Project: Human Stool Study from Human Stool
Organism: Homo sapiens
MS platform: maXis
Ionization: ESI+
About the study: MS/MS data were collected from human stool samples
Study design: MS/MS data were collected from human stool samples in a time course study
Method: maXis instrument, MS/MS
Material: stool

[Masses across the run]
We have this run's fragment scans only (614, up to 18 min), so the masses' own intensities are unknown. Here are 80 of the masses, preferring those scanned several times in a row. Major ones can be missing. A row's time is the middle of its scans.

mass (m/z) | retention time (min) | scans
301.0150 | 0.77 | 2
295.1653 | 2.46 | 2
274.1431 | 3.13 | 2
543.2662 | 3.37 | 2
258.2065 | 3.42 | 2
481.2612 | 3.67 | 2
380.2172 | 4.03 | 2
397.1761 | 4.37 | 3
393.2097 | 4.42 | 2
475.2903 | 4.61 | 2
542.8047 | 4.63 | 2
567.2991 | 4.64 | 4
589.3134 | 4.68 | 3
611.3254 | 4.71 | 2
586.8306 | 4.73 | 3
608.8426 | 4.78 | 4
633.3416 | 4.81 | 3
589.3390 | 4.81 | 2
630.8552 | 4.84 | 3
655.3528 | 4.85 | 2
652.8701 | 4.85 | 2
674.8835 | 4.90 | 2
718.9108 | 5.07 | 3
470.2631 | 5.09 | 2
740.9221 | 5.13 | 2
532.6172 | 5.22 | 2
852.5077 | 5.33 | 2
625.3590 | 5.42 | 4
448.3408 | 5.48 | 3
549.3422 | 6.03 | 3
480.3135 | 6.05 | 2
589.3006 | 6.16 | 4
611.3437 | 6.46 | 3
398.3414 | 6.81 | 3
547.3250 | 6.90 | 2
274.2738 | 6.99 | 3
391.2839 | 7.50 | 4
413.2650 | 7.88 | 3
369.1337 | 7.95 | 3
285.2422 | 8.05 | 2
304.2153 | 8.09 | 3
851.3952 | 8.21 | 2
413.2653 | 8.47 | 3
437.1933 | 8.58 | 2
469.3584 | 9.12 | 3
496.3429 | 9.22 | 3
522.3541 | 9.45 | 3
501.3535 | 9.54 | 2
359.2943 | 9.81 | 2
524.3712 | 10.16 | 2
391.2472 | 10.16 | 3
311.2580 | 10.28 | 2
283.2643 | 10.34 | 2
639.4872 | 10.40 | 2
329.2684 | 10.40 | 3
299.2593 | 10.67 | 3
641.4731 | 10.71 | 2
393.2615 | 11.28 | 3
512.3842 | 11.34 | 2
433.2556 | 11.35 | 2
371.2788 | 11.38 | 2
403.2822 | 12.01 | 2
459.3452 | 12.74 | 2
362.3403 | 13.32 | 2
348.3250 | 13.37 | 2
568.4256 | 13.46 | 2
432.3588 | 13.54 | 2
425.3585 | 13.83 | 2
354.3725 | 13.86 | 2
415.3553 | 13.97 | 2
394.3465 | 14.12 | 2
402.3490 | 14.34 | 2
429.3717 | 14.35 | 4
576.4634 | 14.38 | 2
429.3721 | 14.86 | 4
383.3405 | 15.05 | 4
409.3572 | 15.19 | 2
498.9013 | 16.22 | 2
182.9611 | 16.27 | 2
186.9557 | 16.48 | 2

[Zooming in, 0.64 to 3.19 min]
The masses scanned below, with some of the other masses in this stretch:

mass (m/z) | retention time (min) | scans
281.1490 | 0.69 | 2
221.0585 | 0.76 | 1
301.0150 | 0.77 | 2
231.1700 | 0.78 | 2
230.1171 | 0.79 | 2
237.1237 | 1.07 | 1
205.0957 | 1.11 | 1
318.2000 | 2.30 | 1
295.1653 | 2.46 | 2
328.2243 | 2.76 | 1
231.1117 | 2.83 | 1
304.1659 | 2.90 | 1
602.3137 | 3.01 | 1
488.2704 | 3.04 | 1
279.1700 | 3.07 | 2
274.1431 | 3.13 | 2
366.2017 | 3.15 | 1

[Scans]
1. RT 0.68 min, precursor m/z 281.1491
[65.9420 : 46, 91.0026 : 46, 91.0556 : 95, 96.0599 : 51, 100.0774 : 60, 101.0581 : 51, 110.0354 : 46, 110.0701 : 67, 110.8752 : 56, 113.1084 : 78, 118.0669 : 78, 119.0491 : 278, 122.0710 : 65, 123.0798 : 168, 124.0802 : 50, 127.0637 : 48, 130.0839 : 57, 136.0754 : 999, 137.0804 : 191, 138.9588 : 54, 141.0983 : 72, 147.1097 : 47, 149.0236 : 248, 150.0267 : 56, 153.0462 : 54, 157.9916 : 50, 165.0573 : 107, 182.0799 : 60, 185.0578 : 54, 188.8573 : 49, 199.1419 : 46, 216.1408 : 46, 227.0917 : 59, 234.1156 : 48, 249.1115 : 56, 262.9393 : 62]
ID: C14H21N2O4+; most likely C14H20N2O4 as [M+H]+. No structure assigned. Likely class: Carboxylic acids and derivatives.
Annotated peaks:
  m/z 199.1419 C10H19N2O2+
  m/z 182.0799 C9H12NO3+
  m/z 149.0236 C8H5O3+
  m/z 136.0754 C8H10NO+
  m/z 123.0798 C8H11O+
  m/z 119.0491 C8H7O+
  m/z 118.0669 C8H8N+
  m/z 113.1084 C6H13N2+
  m/z 101.0581 C5H9O2+
  m/z 100.0774 C5H10NO+
  m/z 91.0556 C7H7+
  m/z 91.0026 C2H3O4+
Chance of each structure for C14H20N2O4 [M+H]+:
  45% 2-(5-aminopentanoylamino)-3-(4-hydroxyphenyl)propanoic acid, NCCCCC(=O)NC(Cc1ccc(O)cc1)C(=O)O
  6% Val-Tyr, CC(C)C(N)C(=O)NC(Cc1ccc(O)cc1)C(=O)O
  6% CC(CCN)C(=O)NC(Cc1ccc(O)cc1)C(=O)O
  6% 2-(4-aminopentanoylamino)-3-(4-hydroxyphenyl)propanoic acid, CC(N)CCC(=O)NC(Cc1ccc(O)cc1)C(=O)O
  37% not listed

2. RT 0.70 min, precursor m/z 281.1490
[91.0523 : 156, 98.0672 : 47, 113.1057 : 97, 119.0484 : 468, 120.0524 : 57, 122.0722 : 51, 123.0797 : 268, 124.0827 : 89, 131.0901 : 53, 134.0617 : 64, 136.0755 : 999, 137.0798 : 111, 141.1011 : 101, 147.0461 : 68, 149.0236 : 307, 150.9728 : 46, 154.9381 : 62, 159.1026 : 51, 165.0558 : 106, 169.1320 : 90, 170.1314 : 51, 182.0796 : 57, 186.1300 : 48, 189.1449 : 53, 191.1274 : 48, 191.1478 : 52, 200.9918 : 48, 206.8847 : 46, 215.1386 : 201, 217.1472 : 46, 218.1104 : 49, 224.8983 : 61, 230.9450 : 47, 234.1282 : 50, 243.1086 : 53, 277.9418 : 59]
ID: Tentative composition C14H21N2O4+. Likely class: Carboxylic acids and derivatives.
Annotated peaks:
  m/z 215.1386 C10H19N2O3+
  m/z 182.0796 C9H12NO3+
  m/z 169.1320 C9H17N2O+
  m/z 165.0558 C9H9O3+
  m/z 159.1026 C8H15O3+
  m/z 149.0236 C8H5O3+
  m/z 141.1011 C7H13N2O+
  m/z 136.0755 C8H10NO+
  m/z 134.0617 C8H8NO+
  m/z 123.0797 C8H11O+
  m/z 119.0484 C8H7O+
  m/z 113.1057 C6H13N2+
  m/z 91.0523 C7H7+

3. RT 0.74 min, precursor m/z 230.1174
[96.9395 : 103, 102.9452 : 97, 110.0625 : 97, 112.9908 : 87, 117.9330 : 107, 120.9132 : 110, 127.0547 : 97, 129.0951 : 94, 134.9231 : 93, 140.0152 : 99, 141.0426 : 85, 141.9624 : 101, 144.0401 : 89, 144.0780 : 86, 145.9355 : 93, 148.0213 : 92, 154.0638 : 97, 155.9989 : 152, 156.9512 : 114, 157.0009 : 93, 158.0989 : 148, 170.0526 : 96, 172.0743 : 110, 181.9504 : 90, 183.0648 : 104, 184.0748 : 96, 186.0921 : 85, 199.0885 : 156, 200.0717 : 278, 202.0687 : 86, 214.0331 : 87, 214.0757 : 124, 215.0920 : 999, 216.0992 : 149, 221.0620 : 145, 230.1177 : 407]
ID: Tentative composition C14H16NO2+.

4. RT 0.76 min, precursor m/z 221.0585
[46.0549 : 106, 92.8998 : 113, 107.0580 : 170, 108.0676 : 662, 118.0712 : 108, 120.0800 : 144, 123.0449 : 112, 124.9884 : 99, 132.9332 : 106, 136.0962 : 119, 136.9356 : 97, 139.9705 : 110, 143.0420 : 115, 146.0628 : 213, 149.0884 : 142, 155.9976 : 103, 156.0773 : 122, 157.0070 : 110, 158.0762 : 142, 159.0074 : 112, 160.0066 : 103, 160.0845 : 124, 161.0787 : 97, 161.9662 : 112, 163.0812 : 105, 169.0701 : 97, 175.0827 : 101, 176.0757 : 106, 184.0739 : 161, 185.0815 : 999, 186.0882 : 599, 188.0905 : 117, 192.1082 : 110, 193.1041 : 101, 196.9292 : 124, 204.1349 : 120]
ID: Tentative composition C10H10ClN4+. Much of the strong signal is not assigned to this ion.

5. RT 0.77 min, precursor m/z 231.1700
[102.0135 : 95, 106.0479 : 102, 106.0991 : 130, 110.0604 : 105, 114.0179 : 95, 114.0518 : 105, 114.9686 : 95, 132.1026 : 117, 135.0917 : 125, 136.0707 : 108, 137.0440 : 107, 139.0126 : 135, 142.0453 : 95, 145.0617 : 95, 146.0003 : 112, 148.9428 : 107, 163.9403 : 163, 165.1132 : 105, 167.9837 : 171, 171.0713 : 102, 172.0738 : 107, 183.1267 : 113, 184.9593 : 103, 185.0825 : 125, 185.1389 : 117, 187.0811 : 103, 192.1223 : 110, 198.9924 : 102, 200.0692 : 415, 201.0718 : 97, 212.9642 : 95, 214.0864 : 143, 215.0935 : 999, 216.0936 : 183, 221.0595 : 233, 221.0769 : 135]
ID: Tentative composition C11H23N2O3+. This scan alone may not settle the call. Much of the strong signal is not assigned to this ion.

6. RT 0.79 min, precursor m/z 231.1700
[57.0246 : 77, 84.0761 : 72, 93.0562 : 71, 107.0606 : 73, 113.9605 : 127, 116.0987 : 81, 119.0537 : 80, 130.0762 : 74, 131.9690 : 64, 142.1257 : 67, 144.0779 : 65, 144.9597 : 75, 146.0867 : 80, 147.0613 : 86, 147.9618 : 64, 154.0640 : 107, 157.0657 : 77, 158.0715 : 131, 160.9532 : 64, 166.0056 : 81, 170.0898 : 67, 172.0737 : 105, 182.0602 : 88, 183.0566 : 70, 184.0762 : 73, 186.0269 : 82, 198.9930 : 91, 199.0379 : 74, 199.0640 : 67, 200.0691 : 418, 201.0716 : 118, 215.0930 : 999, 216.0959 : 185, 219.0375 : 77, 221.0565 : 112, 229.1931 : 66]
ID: Tentative composition C11H23N2O3+. This scan alone may not settle the call. Much of the strong signal is not assigned to this ion.

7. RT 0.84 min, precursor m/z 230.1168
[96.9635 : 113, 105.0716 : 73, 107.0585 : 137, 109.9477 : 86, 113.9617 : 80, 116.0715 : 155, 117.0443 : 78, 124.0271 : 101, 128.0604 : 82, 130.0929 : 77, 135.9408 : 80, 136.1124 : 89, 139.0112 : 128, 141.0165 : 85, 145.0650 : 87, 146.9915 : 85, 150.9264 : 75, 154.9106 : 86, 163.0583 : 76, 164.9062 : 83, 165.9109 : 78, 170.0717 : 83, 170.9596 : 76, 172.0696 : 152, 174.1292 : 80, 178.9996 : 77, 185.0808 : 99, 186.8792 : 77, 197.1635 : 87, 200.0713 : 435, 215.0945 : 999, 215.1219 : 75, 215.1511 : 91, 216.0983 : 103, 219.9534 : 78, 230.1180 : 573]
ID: Tentative composition C14H16NO2+.
Annotated peaks:
  m/z 230.1180 C14H16NO2+ precursor
  m/z 200.0713 C12H10NO2+
  m/z 174.1292 C12H16N+
  m/z 145.0650 C10H9O+
  m/z 116.0715 C5H10NO2+
  m/z 105.0716 C8H9+

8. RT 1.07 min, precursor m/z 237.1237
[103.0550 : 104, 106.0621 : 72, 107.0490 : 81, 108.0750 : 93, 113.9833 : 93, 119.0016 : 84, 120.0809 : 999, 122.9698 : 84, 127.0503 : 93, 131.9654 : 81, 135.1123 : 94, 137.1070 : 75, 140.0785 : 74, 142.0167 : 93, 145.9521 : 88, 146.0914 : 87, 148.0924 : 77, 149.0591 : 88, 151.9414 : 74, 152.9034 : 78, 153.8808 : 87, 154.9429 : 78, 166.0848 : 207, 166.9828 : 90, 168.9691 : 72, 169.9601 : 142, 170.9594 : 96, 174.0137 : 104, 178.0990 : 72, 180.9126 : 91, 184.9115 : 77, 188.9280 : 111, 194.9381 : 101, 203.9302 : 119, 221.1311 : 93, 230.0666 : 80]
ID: Tentative composition C12H17N2O3+. Likely class: Carboxylic acids and derivatives.
Annotated peaks:
  m/z 166.0848 C9H12NO2+
  m/z 149.0591 C9H9O2+
  m/z 137.1070 C8H13N2+
  m/z 127.0503 C5H7N2O2+
  m/z 120.0809 C8H10N+
  m/z 107.0490 C7H7O+
  m/z 103.0550 C8H7+
Chance of each structure for C12H16N2O3 [M+H]+:
  16% beta-Ala-Phe, NCCC(=O)NC(Cc1ccccc1)C(=O)O
  3% Ala-phe, CC(N)C(=O)NC(Cc1ccccc1)C(=O)O
  81% not listed

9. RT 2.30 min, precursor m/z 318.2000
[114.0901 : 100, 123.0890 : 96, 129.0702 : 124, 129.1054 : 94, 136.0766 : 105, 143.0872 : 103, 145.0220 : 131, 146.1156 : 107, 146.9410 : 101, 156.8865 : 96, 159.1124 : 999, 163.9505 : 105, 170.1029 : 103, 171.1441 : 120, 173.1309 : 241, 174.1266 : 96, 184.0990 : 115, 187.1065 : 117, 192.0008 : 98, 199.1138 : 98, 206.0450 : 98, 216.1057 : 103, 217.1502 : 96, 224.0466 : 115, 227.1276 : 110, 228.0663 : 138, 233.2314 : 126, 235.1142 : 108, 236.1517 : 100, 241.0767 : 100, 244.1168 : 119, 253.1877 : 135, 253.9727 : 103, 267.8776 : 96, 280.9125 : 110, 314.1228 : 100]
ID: Tentative composition C14H28N3O5+. This scan alone may not settle the call.
Annotated peaks:
  m/z 244.1168 C11H18NO5+
  m/z 227.1276 C12H19O4+
  m/z 187.1065 C8H15N2O3+
  m/z 174.1266 C12H16N+
  m/z 173.1309 C13H17+
  m/z 159.1124 C7H15N2O2+
  m/z 143.0872 C11H11+
  m/z 136.0766 C8H10NO+
  m/z 129.0702 C10H9+
  m/z 114.0901 C6H12NO+
Chance of each structure for C14H27N3O5 [M+H]+:
  5% Ser-Val-Leu, CC(C)CC(NC(=O)C(NC(=O)C(N)CO)C(C)C)C(=O)O
  5% Val-Ser-Ile, CCC(C)C(NC(=O)C(CO)NC(=O)C(N)C(C)C)C(=O)O
  4% Ser-Val-Ile, CCC(C)C(NC(=O)C(NC(=O)C(N)CO)C(C)C)C(=O)O
  86% not listed

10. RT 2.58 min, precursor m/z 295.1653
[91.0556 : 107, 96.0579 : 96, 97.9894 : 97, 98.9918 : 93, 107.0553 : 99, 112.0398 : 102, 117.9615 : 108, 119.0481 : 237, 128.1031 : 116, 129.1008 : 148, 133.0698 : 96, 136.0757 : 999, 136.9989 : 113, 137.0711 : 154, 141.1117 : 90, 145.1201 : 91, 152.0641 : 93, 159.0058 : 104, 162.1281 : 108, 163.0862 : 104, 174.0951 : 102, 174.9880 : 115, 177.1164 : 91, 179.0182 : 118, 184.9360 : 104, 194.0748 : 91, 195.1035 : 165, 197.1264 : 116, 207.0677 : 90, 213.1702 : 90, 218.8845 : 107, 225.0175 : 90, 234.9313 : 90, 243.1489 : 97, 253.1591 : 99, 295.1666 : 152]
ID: Tentative composition C15H23N2O4+.
Annotated peaks:
  m/z 295.1666 C15H23N2O4+ precursor
  m/z 207.0677 C11H11O4+
  m/z 197.1264 C10H17N2O2+
  m/z 195.1035 C11H15O3+
  m/z 163.0862 C9H11N2O+
  m/z 162.1281 C11H16N+
  m/z 137.0711 C7H9N2O+
  m/z 136.0757 C8H10NO+
  m/z 129.1008 C6H13N2O+
  m/z 119.0481 C8H7O+
  m/z 112.0398 C5H6NO2+
  m/z 91.0556 C7H7+

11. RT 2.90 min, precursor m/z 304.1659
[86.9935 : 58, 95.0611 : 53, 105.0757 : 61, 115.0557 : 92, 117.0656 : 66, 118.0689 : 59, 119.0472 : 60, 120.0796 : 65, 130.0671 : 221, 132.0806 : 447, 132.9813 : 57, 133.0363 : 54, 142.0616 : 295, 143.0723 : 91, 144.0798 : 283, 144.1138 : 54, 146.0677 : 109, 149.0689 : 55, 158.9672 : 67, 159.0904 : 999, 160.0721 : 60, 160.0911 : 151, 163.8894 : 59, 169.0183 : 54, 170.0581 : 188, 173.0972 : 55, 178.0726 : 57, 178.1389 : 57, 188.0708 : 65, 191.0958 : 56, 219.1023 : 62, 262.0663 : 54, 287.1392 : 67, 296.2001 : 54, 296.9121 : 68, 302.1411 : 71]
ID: [M+H]+ of C16H21N3O3; a weak lead is tryptophylvaline, CC(C)C(NC(=O)C(N)Cc1c[nH]c2ccccc12)C(=O)O or something close to it.
Annotated peaks:
  m/z 287.1392 C16H19N2O3+
  m/z 219.1023 C13H15O3+
  m/z 188.0708 C11H10NO2+
  m/z 173.0972 C12H13O+
  m/z 160.0721 C5H10N3O3+
  m/z 159.0904 C10H11N2+
  m/z 144.1138 C6H14N3O+
  m/z 144.0798 C10H10N+
  m/z 142.0616 C5H8N3O2+
  m/z 132.0806 C9H10N+
  m/z 120.0796 C8H10N+
  m/z 117.0656 C4H9N2O2+
  m/z 115.0557 C9H7+
  m/z 95.0611 C5H7N2+

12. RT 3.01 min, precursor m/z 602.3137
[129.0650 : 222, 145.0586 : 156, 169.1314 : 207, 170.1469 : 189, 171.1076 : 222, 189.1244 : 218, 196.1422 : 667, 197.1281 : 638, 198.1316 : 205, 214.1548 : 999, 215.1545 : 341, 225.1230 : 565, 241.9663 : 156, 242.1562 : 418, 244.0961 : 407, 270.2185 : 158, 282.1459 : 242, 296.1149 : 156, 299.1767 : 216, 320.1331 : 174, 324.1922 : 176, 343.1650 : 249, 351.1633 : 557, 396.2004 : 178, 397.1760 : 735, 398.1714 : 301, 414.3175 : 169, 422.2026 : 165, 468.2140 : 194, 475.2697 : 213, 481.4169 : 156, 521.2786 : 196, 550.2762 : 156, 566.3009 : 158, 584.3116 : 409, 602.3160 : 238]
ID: C25H44N7O10+; most likely C25H43N7O10 as [M+H]+. No structure assigned. Likely class: Carboxylic acids and derivatives. This scan alone may not settle the call.
Annotated peaks:
  m/z 602.3160 C25H44N7O10+ precursor
  m/z 521.2786 C22H41N4O10+
  m/z 468.2140 C20H30N5O8+
  m/z 343.1650 C14H23N4O6+
  m/z 225.1230 C11H17N2O3+
  m/z 215.1545 C14H19N2+
  m/z 214.1548 C10H20N3O2+
  m/z 197.1281 C10H17N2O2+
  m/z 189.1244 C8H17N2O3+
  m/z 129.0650 C5H9N2O2+

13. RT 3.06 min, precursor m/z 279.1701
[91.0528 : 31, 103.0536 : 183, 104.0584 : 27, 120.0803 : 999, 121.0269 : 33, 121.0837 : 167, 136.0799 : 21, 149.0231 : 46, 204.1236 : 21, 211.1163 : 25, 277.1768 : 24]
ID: [M+H]+ of C15H22N2O3; a weak lead is 2-[[(2S)-2-amino-3-phenylpropanoyl]amino]hexanoic acid, CCCCC(NC(=O)C(N)Cc1ccccc1)C(=O)O or something close to it. Likely class: Carboxylic acids and derivatives.
Annotated peaks:
  m/z 149.0231 C8H5O3+
  m/z 120.0803 C8H10N+
  m/z 103.0536 C8H7+

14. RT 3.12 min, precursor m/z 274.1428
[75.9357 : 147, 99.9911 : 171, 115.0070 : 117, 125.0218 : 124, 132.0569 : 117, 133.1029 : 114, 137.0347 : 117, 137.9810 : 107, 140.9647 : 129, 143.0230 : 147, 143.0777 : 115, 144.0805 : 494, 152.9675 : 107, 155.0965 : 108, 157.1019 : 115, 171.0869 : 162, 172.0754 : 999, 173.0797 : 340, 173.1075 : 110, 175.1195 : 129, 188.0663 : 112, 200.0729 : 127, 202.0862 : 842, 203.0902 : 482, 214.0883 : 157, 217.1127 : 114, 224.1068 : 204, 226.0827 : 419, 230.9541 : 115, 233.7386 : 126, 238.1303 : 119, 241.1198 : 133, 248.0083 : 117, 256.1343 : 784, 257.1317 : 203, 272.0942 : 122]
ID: C16H20NO3+; most likely C16H19NO3 as [M+H]+. No structure assigned.

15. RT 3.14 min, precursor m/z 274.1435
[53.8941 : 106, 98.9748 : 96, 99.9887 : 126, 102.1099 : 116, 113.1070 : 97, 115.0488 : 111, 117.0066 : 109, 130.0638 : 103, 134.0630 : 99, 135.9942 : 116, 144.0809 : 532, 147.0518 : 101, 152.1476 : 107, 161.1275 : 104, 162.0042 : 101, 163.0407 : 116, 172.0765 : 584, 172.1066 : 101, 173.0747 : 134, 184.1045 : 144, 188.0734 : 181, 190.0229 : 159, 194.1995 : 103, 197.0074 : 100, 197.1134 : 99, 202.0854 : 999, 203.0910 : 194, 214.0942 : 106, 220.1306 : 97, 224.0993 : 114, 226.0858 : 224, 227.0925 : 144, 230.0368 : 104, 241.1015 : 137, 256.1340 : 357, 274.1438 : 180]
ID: The ion is C16H20NO3+.
Annotated peaks:
  m/z 274.1438 C16H20NO3+ precursor
  m/z 256.1340 C16H18NO2+
  m/z 226.0858 C14H12NO2+
  m/z 202.0854 C12H12NO2+
  m/z 172.0765 C11H10NO+
  m/z 163.0407 C9H7O3+
  m/z 144.0809 C10H10N+
  m/z 130.0638 C9H8N+
Chance of each structure:
  10% Edulinine, COc1c(CC(O)C(C)(C)O)c(=O)n(C)c2ccccc12 as [M+H-H2O]+
  4% C=C(C)C(O)Cc1c(OC)c2ccccc2n(C)c1=O as [M+H]+
  4% Orijanone, COc1c(CC(=O)C(C)C)c(=O)n(C)c2ccccc12 as [M+H]+
  82% not listed

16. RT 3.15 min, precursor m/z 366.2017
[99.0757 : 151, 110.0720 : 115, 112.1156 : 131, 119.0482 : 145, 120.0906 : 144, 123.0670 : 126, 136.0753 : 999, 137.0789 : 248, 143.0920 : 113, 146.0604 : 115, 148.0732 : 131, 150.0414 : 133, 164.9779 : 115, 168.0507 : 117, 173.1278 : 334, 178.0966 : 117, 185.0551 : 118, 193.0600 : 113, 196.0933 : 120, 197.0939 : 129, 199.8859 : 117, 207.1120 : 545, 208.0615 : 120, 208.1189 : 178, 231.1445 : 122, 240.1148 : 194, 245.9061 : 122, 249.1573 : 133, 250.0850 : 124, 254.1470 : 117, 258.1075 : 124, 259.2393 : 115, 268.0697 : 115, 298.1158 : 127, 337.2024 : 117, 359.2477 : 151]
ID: C18H28N3O5+; most likely C18H27N3O5 as [M+H]+. No structure assigned. This scan alone may not settle the call.
Annotated peaks:
  m/z 258.1075 C10H16N3O5+
  m/z 254.1470 C12H20N3O3+
  m/z 250.0850 C11H12N3O4+
  m/z 208.1189 C8H18NO5+
  m/z 208.0615 C10H10NO4+
  m/z 207.1120 C11H15N2O2+
  m/z 196.0933 C5H14N3O5+
  m/z 193.0600 C9H9N2O3+
  m/z 185.0551 C7H9N2O4+
  m/z 178.0966 C9H12N3O+
  m/z 173.1278 C8H17N2O2+
  m/z 150.0414 C4H8NO5+
  m/z 146.0604 C9H8NO+
  m/z 136.0753 C8H10NO+
  m/z 123.0670 C4H11O4+
  m/z 119.0482 C8H7O+
  m/z 110.0720 C5H8N3+
Chance of each structure for C18H27N3O5 [M+H]+:
  7% Tyr-Ala-Leu, CC(C)CC(NC(=O)C(C)NC(=O)C(N)Cc1ccc(O)cc1)C(=O)O
  5% Ala-Tyr-Leu, CC(C)CC(NC(=O)C(Cc1ccc(O)cc1)NC(=O)C(C)N)C(=O)O
  3% Ala-Tyr-Ile, CCC(C)C(NC(=O)C(Cc1ccc(O)cc1)NC(=O)C(C)N)C(=O)O
  85% not listed

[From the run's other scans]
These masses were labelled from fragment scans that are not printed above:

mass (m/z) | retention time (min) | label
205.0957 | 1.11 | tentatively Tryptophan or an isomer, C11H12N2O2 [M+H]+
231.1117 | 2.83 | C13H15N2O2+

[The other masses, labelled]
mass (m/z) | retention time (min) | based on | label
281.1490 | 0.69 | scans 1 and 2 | probably C14H20N2O4 [M+H]+
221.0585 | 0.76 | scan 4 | tentatively C10H10ClN4+ (the spectrum may be mixed)
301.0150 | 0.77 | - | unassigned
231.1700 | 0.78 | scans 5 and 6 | tentatively C11H23N2O3+ (the spectrum may be mixed)
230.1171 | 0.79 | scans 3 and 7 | tentatively C14H16NO2+
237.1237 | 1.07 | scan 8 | tentatively C12H17N2O3+
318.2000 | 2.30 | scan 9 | tentatively C14H28N3O5+
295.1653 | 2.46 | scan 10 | tentatively C15H23N2O4+
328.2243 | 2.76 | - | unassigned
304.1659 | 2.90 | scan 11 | tentatively tryptophylvaline or an isomer, C16H21N3O3 [M+H]+
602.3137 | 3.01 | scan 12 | probably C25H43N7O10 [M+H]+
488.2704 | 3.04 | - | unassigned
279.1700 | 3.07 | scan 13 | tentatively 2-[[(2S)-2-amino-3-phenylpropanoyl]amino]hexanoic acid or an isomer, C15H22N2O3 [M+H]+
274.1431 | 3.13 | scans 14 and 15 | probably C16H19NO3 [M+H]+
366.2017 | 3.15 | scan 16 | probably C18H27N3O5 [M+H]+